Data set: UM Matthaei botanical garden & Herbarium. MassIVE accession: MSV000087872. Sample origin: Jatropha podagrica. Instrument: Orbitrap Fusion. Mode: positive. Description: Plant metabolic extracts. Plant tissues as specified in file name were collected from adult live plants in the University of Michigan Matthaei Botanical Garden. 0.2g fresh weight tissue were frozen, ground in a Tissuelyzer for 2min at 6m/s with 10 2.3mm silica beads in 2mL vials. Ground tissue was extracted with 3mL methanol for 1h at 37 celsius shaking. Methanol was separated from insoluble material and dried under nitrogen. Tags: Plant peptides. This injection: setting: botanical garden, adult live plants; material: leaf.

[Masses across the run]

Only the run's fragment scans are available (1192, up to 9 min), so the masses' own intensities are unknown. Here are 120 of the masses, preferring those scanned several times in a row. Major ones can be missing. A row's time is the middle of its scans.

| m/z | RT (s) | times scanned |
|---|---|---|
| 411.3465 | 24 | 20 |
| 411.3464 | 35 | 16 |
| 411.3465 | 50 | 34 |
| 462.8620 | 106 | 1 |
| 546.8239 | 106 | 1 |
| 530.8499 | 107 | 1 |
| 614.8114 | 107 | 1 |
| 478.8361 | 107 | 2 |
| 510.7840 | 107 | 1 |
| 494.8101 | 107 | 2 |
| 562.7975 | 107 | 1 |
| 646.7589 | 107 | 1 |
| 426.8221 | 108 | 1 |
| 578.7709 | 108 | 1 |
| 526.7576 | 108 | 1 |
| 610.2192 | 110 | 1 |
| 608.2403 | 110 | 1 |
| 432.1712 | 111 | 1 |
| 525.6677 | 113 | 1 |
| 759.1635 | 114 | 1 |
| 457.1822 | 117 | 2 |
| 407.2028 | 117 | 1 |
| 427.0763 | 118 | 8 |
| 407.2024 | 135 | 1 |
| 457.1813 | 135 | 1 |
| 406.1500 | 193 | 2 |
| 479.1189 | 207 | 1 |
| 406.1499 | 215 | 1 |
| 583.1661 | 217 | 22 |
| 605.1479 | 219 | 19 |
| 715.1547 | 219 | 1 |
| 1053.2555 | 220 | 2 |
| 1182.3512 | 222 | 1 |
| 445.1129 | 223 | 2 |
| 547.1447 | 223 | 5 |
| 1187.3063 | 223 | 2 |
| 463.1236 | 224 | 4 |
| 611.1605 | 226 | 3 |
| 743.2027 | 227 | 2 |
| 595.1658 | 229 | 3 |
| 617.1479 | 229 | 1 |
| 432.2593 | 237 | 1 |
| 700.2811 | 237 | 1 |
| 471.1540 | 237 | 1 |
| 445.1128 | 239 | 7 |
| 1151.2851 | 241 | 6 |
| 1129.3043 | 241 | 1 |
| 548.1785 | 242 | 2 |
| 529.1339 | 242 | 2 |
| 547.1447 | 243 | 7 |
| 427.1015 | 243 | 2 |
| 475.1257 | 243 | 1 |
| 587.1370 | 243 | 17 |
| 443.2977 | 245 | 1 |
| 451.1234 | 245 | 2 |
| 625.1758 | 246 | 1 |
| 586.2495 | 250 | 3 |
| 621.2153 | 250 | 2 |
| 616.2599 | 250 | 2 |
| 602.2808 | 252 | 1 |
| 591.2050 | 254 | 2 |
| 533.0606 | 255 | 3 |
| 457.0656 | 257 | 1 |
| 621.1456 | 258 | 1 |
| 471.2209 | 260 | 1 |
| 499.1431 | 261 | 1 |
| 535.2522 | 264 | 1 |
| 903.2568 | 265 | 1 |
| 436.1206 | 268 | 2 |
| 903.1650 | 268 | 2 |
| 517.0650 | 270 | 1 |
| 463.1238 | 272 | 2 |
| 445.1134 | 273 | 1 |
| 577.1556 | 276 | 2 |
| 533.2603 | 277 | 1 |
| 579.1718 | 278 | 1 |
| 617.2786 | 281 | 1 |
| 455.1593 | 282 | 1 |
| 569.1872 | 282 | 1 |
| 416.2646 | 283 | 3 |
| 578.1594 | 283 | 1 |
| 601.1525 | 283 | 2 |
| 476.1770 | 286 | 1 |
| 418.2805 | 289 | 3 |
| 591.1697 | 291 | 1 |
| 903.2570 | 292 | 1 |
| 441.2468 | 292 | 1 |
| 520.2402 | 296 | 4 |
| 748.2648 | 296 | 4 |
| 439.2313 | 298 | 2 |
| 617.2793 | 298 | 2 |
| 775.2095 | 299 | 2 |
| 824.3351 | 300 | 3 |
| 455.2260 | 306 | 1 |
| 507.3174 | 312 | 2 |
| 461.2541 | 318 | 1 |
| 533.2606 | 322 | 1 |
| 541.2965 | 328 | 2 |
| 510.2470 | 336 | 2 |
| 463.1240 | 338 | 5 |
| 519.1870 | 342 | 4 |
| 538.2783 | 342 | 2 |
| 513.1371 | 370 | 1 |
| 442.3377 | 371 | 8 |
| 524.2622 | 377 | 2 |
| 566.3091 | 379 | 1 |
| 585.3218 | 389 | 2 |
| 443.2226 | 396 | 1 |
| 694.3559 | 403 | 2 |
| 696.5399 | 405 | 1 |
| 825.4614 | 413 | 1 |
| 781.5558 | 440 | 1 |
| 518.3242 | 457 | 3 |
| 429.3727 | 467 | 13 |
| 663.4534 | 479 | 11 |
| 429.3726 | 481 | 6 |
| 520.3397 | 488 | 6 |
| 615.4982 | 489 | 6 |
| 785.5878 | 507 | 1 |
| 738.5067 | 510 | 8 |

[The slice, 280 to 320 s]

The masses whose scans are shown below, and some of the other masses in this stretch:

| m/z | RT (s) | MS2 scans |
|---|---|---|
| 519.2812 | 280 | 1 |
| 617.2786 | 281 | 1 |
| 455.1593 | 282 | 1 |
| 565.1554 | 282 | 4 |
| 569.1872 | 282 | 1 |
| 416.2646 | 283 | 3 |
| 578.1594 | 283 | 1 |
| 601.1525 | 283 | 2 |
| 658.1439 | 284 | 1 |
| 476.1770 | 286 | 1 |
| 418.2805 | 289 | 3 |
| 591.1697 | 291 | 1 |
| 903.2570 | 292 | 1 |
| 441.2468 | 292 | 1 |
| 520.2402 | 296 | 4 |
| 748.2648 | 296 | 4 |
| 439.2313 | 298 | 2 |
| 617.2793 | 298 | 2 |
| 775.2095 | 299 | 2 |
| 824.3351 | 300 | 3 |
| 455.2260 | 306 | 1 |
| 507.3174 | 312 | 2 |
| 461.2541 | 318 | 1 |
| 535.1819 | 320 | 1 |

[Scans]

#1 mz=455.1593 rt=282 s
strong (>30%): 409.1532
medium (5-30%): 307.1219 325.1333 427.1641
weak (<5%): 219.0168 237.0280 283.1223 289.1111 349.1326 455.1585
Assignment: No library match. Ranked ion formulas (unconfirmed): C19H27N4O7S+, score 0.51. The first would be C19H26N4O7S as [M+H]+. Assuming C19H27N4O7S+: peaks explained: 427.1641 C18H27N4O6S+, 409.1532 C18H25N4O5S+, 325.1333 C14H21N4O3S+. Mass differences fit CO to 427.1641, CH2O2 to 409.1532.

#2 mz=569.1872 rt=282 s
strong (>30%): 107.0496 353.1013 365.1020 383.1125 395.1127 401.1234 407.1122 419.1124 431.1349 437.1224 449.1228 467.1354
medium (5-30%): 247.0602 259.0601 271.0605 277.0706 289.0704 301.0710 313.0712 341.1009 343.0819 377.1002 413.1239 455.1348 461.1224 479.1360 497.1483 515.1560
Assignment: Fragments: 449.1228 C25H21O8+, 419.1124 C24H19O7+, 401.1234 C21H21O8+, 107.0496 C7H7O+. Likely formula C26H32O14 ([M+H]+, ion C26H33O14+). Estimated probability 0.98.

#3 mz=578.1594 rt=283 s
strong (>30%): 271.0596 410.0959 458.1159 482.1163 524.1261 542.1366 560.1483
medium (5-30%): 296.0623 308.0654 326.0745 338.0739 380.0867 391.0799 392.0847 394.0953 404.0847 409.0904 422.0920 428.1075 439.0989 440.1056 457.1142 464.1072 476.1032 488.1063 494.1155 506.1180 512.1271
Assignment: Composition C27H29O14+; not identified further. What was isolated is the M+1 isotope of that ion.

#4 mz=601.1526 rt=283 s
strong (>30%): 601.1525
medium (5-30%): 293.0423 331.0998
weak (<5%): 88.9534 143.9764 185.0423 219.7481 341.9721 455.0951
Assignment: Fragment formulas: 331.0998 C12H20NaO9+, 293.0423 C15H10NaO5+. Composition C27H30NaO14+; not identified further. Estimated probability 1.00.
Chance of each structure for C27H30O14 [M+Na]+:
  Rhoifolin, CC1OC(OC2C(Oc3cc(O)c4c(=O)cc(-c5ccc(O)cc5)oc4c3)OC(CO)C(O)C2O)C(O)C(O)C1O, p=14%
  CC1OC(OCC2OC(Oc3cc(O)c4c(=O)c(O)c(-c5ccccc5)oc4c3)C(O)C(O)C2O)C(O)C(O)C1O, p=8%
  CC1OC(OCC2OC(Oc3c(-c4ccccc4)oc4cc(O)cc(O)c4c3=O)C(O)C(O)C2O)C(O)C(O)C1O, p=7%
  CC1OC(OCC2OC(Oc3ccc(-c4coc5cc(O)cc(O)c5c4=O)cc3)C(O)C(O)C2O)C(O)C(O)C1O, p=5%
  none of these, p=66%

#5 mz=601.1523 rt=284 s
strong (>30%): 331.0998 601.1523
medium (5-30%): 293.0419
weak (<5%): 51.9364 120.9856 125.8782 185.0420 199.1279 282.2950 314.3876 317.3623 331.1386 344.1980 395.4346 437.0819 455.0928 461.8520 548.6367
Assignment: Composition C27H30NaO14+; not identified further. This scan alone may not settle the call. Estimated probability 0.98.
Chance of each structure for C27H30O14 [M+Na]+:
  Rhoifolin, CC1OC(OC2C(Oc3cc(O)c4c(=O)cc(-c5ccc(O)cc5)oc4c3)OC(CO)C(O)C2O)C(O)C(O)C1O, p=13%
  CC1OC(OCC2OC(Oc3cc(O)c4c(=O)c(O)c(-c5ccccc5)oc4c3)C(O)C(O)C2O)C(O)C(O)C1O, p=7%
  CC1OC(OCC2OC(Oc3c(-c4ccccc4)oc4cc(O)cc(O)c4c3=O)C(O)C(O)C2O)C(O)C(O)C1O, p=6%
  CC1OC(OCC2OC(Oc3ccc(-c4coc5cc(O)cc(O)c5c4=O)cc3)C(O)C(O)C2O)C(O)C(O)C1O, p=4%
  none of these, p=70%

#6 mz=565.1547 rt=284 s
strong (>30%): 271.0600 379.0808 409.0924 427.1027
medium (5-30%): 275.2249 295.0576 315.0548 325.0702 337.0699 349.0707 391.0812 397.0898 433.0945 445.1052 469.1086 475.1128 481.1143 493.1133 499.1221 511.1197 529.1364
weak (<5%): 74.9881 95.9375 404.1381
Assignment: Isoschaftoside, O=c1cc(-c2ccc(O)cc2)oc2c(C3OC(CO)C(O)C(O)C3O)c(O)c(C3OCC(O)C(O)C3O)c(O)c12 or a close isomer (C26H28O14, [M+H]+). Estimated probability 0.92.
Chance of each structure for C26H28O14 [M+H]+:
  Isoschaftoside, O=c1cc(-c2ccc(O)cc2)oc2c(C3OC(CO)C(O)C(O)C3O)c(O)c(C3OCC(O)C(O)C3O)c(O)c12, p=30%
  Schaftoside, O=c1cc(-c2ccc(O)cc2)oc2c(C3OCC(O)C(O)C3O)c(O)c(C3OC(CO)C(O)C(O)C3O)c(O)c12, p=27%
  Apigenin 6-C-glucoside 8-C-arabinoside, O=c1cc(-c2ccc(O)cc2)oc2c(C3OC(CO)C(O)C3O)c(O)c(C3OC(CO)C(O)C(O)C3O)c(O)c12, p=4%
  O=c1c(C2OCC(O)C(O)C2O)c(-c2ccc(O)cc2)oc2cc(O)c(C3OC(CO)C(O)C(O)C3O)c(O)c12, p=3%
  none of these, p=36%

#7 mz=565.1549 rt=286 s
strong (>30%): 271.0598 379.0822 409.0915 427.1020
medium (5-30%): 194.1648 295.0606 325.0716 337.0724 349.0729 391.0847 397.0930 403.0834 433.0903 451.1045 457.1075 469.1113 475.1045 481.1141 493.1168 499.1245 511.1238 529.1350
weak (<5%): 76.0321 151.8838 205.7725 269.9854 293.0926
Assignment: Assigned ions: 529.1350 C26H25O12+, 511.1238 C26H23O11+, 481.1141 C25H21O10+, 427.1020 C22H19O9+, 325.0716 C18H13O6+, 271.0598 C15H11O5+. Likely formula C26H28O14 ([M+H]+, ion C26H29O14+). Estimated probability 0.99.

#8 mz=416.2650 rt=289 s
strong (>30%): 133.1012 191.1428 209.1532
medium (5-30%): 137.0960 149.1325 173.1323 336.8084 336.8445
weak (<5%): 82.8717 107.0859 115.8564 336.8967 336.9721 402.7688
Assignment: Likely formula C21H34O7 ([M+NH4]+, ion C21H38NO7+). Estimated probability 0.73.

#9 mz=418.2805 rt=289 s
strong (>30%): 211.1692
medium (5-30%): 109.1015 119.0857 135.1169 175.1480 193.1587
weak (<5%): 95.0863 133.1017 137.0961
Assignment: Peaks explained: 211.1692 C13H23O2+, 193.1587 C13H21O+, 135.1169 C10H15+. Likely formula C21H36O7 ([M+NH4]+, ion C21H40NO7+). Estimated probability 0.88.

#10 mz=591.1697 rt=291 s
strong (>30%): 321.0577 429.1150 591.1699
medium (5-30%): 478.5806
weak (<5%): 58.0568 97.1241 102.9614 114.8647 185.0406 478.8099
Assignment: Fragment formulas: 429.1150 C20H22NaO9+, 321.0577 C13H14NaO8+. [M+Na]+ of C26H32O14; a weak lead is O=C(OCc1ccccc1)c1c(OC2OC(CO)C(O)C(O)C2O)cccc1OC1OC(CO)C(O)C(O)C1O or something close to it. Estimated probability 0.52.
Chance of each structure for C26H32O14 [M+Na]+:
  O=C(OCc1ccccc1)c1c(OC2OC(CO)C(O)C(O)C2O)cccc1OC1OC(CO)C(O)C(O)C1O, p=21%
  O=C(OCc1ccccc1)c1cccc(OC2OC(CO)C(O)C(O)C2O)c1OC1OC(CO)C(O)C(O)C1O, p=3%
  none of these, p=76%

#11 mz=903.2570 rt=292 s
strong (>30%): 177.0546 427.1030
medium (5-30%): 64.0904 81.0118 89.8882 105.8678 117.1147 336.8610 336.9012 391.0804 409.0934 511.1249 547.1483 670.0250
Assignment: Likely formula C42H46O22 ([M+H]+, ion C42H47O22+). This scan alone may not settle the call. Estimated probability 0.88.

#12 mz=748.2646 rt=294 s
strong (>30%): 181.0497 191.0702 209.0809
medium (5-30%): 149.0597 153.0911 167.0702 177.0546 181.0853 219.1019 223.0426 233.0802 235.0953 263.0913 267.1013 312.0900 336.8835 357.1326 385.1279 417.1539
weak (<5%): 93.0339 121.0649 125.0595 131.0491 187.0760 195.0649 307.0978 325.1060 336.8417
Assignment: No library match. No formula scored well. Small ions: 153.0911 C9H13O2+.

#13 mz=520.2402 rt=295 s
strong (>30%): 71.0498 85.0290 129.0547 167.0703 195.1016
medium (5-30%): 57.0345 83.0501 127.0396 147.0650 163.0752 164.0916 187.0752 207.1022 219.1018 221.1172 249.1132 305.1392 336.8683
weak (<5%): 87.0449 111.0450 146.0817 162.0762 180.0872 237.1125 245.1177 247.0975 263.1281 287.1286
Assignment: Fragments: 195.1016 C11H15O3+, 85.0290 C4H5O2+. Likely formula C23H34O12 ([M+NH4]+, ion C23H38NO12+). Estimated probability 0.97.
Chance of each structure for C23H34O12 [M+NH4]+:
  CC=Cc1cc(OC)c(OC2OC(COC3OC(C)C(O)C(O)C3O)C(O)C(O)C2O)c(OC)c1, p=26%
  none of these, p=74%

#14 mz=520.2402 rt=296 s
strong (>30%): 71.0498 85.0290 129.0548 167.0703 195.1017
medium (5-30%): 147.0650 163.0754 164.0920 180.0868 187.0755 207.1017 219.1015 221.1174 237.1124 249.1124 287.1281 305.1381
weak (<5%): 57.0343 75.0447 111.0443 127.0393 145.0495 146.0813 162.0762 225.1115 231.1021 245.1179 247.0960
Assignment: Assigned product ions: 195.1017 C11H15O3+, 129.0548 C6H9O3+, 85.0290 C4H5O2+, 71.0498 C4H7O+. Likely formula C23H34O12 ([M+NH4]+, ion C23H38NO12+). Estimated probability 0.96. Likely class: Organooxygen compounds.
Chance of each structure for C23H34O12 [M+NH4]+:
  CC=Cc1cc(OC)c(OC2OC(COC3OC(C)C(O)C(O)C3O)C(O)C(O)C2O)c(OC)c1, p=26%
  none of these, p=74%

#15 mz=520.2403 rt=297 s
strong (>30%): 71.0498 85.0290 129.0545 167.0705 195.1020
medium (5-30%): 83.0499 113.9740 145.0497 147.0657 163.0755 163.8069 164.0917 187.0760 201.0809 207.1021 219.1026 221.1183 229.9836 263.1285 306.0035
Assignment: Assigned product ions: 195.1020 C11H15O3+, 85.0290 C4H5O2+. Likely formula C23H34O12 ([M+NH4]+, ion C23H38NO12+). Estimated probability 0.96. Likely class: Organooxygen compounds.
Chance of each structure for C23H34O12 [M+NH4]+:
  CC=Cc1cc(OC)c(OC2OC(COC3OC(C)C(O)C(O)C3O)C(O)C(O)C2O)c(OC)c1, p=26%
  none of these, p=74%

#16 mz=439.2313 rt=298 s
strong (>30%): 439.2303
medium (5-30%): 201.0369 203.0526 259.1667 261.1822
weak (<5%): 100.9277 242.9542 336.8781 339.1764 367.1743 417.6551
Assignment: Assigned product ions: 261.1822 C15H26NaO2+, 259.1667 C15H24NaO2+, 203.0526 C6H12NaO6+, 201.0369 C6H10NaO6+. Likely formula C21H36O8 ([M+Na]+, ion C21H36NaO8+). Estimated probability 0.96.

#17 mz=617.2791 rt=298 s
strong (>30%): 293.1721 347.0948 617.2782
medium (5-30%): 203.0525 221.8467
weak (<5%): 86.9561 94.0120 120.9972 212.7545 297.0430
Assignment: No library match. Ranked ion formulas (unconfirmed): C27H46NaO14+, score 0.11.

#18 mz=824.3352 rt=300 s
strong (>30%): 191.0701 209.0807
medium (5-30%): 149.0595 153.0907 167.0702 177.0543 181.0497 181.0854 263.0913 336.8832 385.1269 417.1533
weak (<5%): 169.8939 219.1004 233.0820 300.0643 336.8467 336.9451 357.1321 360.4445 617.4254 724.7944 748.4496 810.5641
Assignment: Peaks explained: 209.0807 C11H13O4+, 191.0701 C11H11O3+. Likely formula C39H50O18 ([M+NH4]+, ion C39H54NO18+). Estimated probability 0.97.
Chance of each structure for C39H50O18 [M+NH4]+:
  COc1cc(C2OCC3C(c4cc(OC)c(OC(CO)C(O)c5cc(OC)c(OC6OC(CO)C(O)C(O)C6O)c(OC)c5)c(OC)c4)OCC23)cc(OC)c1O, p=9%
  COc1cc(C(O)C(CO)Oc2c(OC)cc(C3OCC4C(c5cc(OC)c(OC6OC(CO)C(O)C(O)C6O)c(OC)c5)OCC34)cc2OC)cc(OC)c1O, p=7%
  none of these, p=84%

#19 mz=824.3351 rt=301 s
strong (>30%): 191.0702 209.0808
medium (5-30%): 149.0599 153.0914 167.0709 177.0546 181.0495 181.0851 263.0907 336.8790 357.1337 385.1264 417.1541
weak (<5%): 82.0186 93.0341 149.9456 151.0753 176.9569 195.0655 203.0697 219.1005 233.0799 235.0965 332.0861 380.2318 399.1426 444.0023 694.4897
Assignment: Fragments: 417.1541 C22H25O8+, 209.0808 C11H13O4+, 191.0702 C11H11O3+. Likely formula C39H50O18 ([M+NH4]+, ion C39H54NO18+). Estimated probability 0.98.
Chance of each structure for C39H50O18 [M+NH4]+:
  COc1cc(C2OCC3C(c4cc(OC)c(OC(CO)C(O)c5cc(OC)c(OC6OC(CO)C(O)C(O)C6O)c(OC)c5)c(OC)c4)OCC23)cc(OC)c1O, p=9%
  COc1cc(C(O)C(CO)Oc2c(OC)cc(C3OCC4C(c5cc(OC)c(OC6OC(CO)C(O)C(O)C6O)c(OC)c5)OCC34)cc2OC)cc(OC)c1O, p=7%
  none of these, p=84%

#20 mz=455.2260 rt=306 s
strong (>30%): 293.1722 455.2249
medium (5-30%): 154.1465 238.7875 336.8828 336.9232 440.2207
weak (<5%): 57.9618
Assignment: Best ion formula, uncertain: C21H36NaO9+. This scan alone may not settle the call. Estimated probability 0.71.

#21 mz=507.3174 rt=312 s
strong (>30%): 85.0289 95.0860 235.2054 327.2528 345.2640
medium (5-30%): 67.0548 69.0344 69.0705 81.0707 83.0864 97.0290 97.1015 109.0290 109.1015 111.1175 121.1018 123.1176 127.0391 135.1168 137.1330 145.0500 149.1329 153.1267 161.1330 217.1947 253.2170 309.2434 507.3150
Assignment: Assigned ions: 345.2640 C19H37O5+, 327.2528 C19H35O4+, 235.2054 C16H27O+, 85.0289 C4H5O2+. Best ion formula, uncertain: C25H47O10+. Estimated probability 0.77.

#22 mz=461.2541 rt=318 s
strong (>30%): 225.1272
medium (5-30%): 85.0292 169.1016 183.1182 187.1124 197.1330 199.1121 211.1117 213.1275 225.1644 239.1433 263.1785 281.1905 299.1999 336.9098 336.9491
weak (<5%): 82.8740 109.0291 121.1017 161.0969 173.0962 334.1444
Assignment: Fragments: 225.1272 C16H17O+, 213.1275 C15H17O+, 211.1117 C15H15O+. Best ion formula, uncertain: C26H37O7+. Estimated probability 0.74.

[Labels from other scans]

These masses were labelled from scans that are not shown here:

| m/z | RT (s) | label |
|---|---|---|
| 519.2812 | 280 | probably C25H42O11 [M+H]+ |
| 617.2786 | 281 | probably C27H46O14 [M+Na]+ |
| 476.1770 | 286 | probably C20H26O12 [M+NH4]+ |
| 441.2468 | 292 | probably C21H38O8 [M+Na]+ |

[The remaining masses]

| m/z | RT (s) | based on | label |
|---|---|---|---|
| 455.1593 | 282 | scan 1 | unassigned |
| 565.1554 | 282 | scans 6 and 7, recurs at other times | Isoschaftoside or an isomer, C26H28O14 [M+H]+ (perhaps background, or a peak's tail) |
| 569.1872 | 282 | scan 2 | probably C26H32O14 [M+H]+ |
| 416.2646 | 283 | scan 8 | probably C21H34O7 [M+NH4]+ |
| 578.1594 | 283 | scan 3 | perhaps an isotope peak of C27H29O14+ |
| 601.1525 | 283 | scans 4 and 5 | C27H30NaO14+ |
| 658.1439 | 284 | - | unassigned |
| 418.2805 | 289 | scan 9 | probably C21H36O7 [M+NH4]+ |
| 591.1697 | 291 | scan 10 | tentatively O=C(OCc1ccccc1)c1c(OC2OC(CO)C(O)C(O)C2O)cccc1OC1OC(CO)C(O)C(O)C1O or an isomer, C26H32O14 [M+Na]+ |
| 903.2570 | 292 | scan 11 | probably C42H46O22 [M+H]+ |
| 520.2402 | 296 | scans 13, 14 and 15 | probably C23H34O12 [M+NH4]+ |
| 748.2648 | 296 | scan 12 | unassigned |
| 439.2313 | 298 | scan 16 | probably C21H36O8 [M+Na]+ |
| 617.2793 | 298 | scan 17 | unassigned |
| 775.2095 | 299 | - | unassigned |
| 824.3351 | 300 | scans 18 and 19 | probably C39H50O18 [M+NH4]+ |
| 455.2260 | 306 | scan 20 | tentatively C21H36NaO9+ |
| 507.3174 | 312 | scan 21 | tentatively C25H47O10+ |
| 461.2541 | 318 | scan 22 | tentatively C26H37O7+ |
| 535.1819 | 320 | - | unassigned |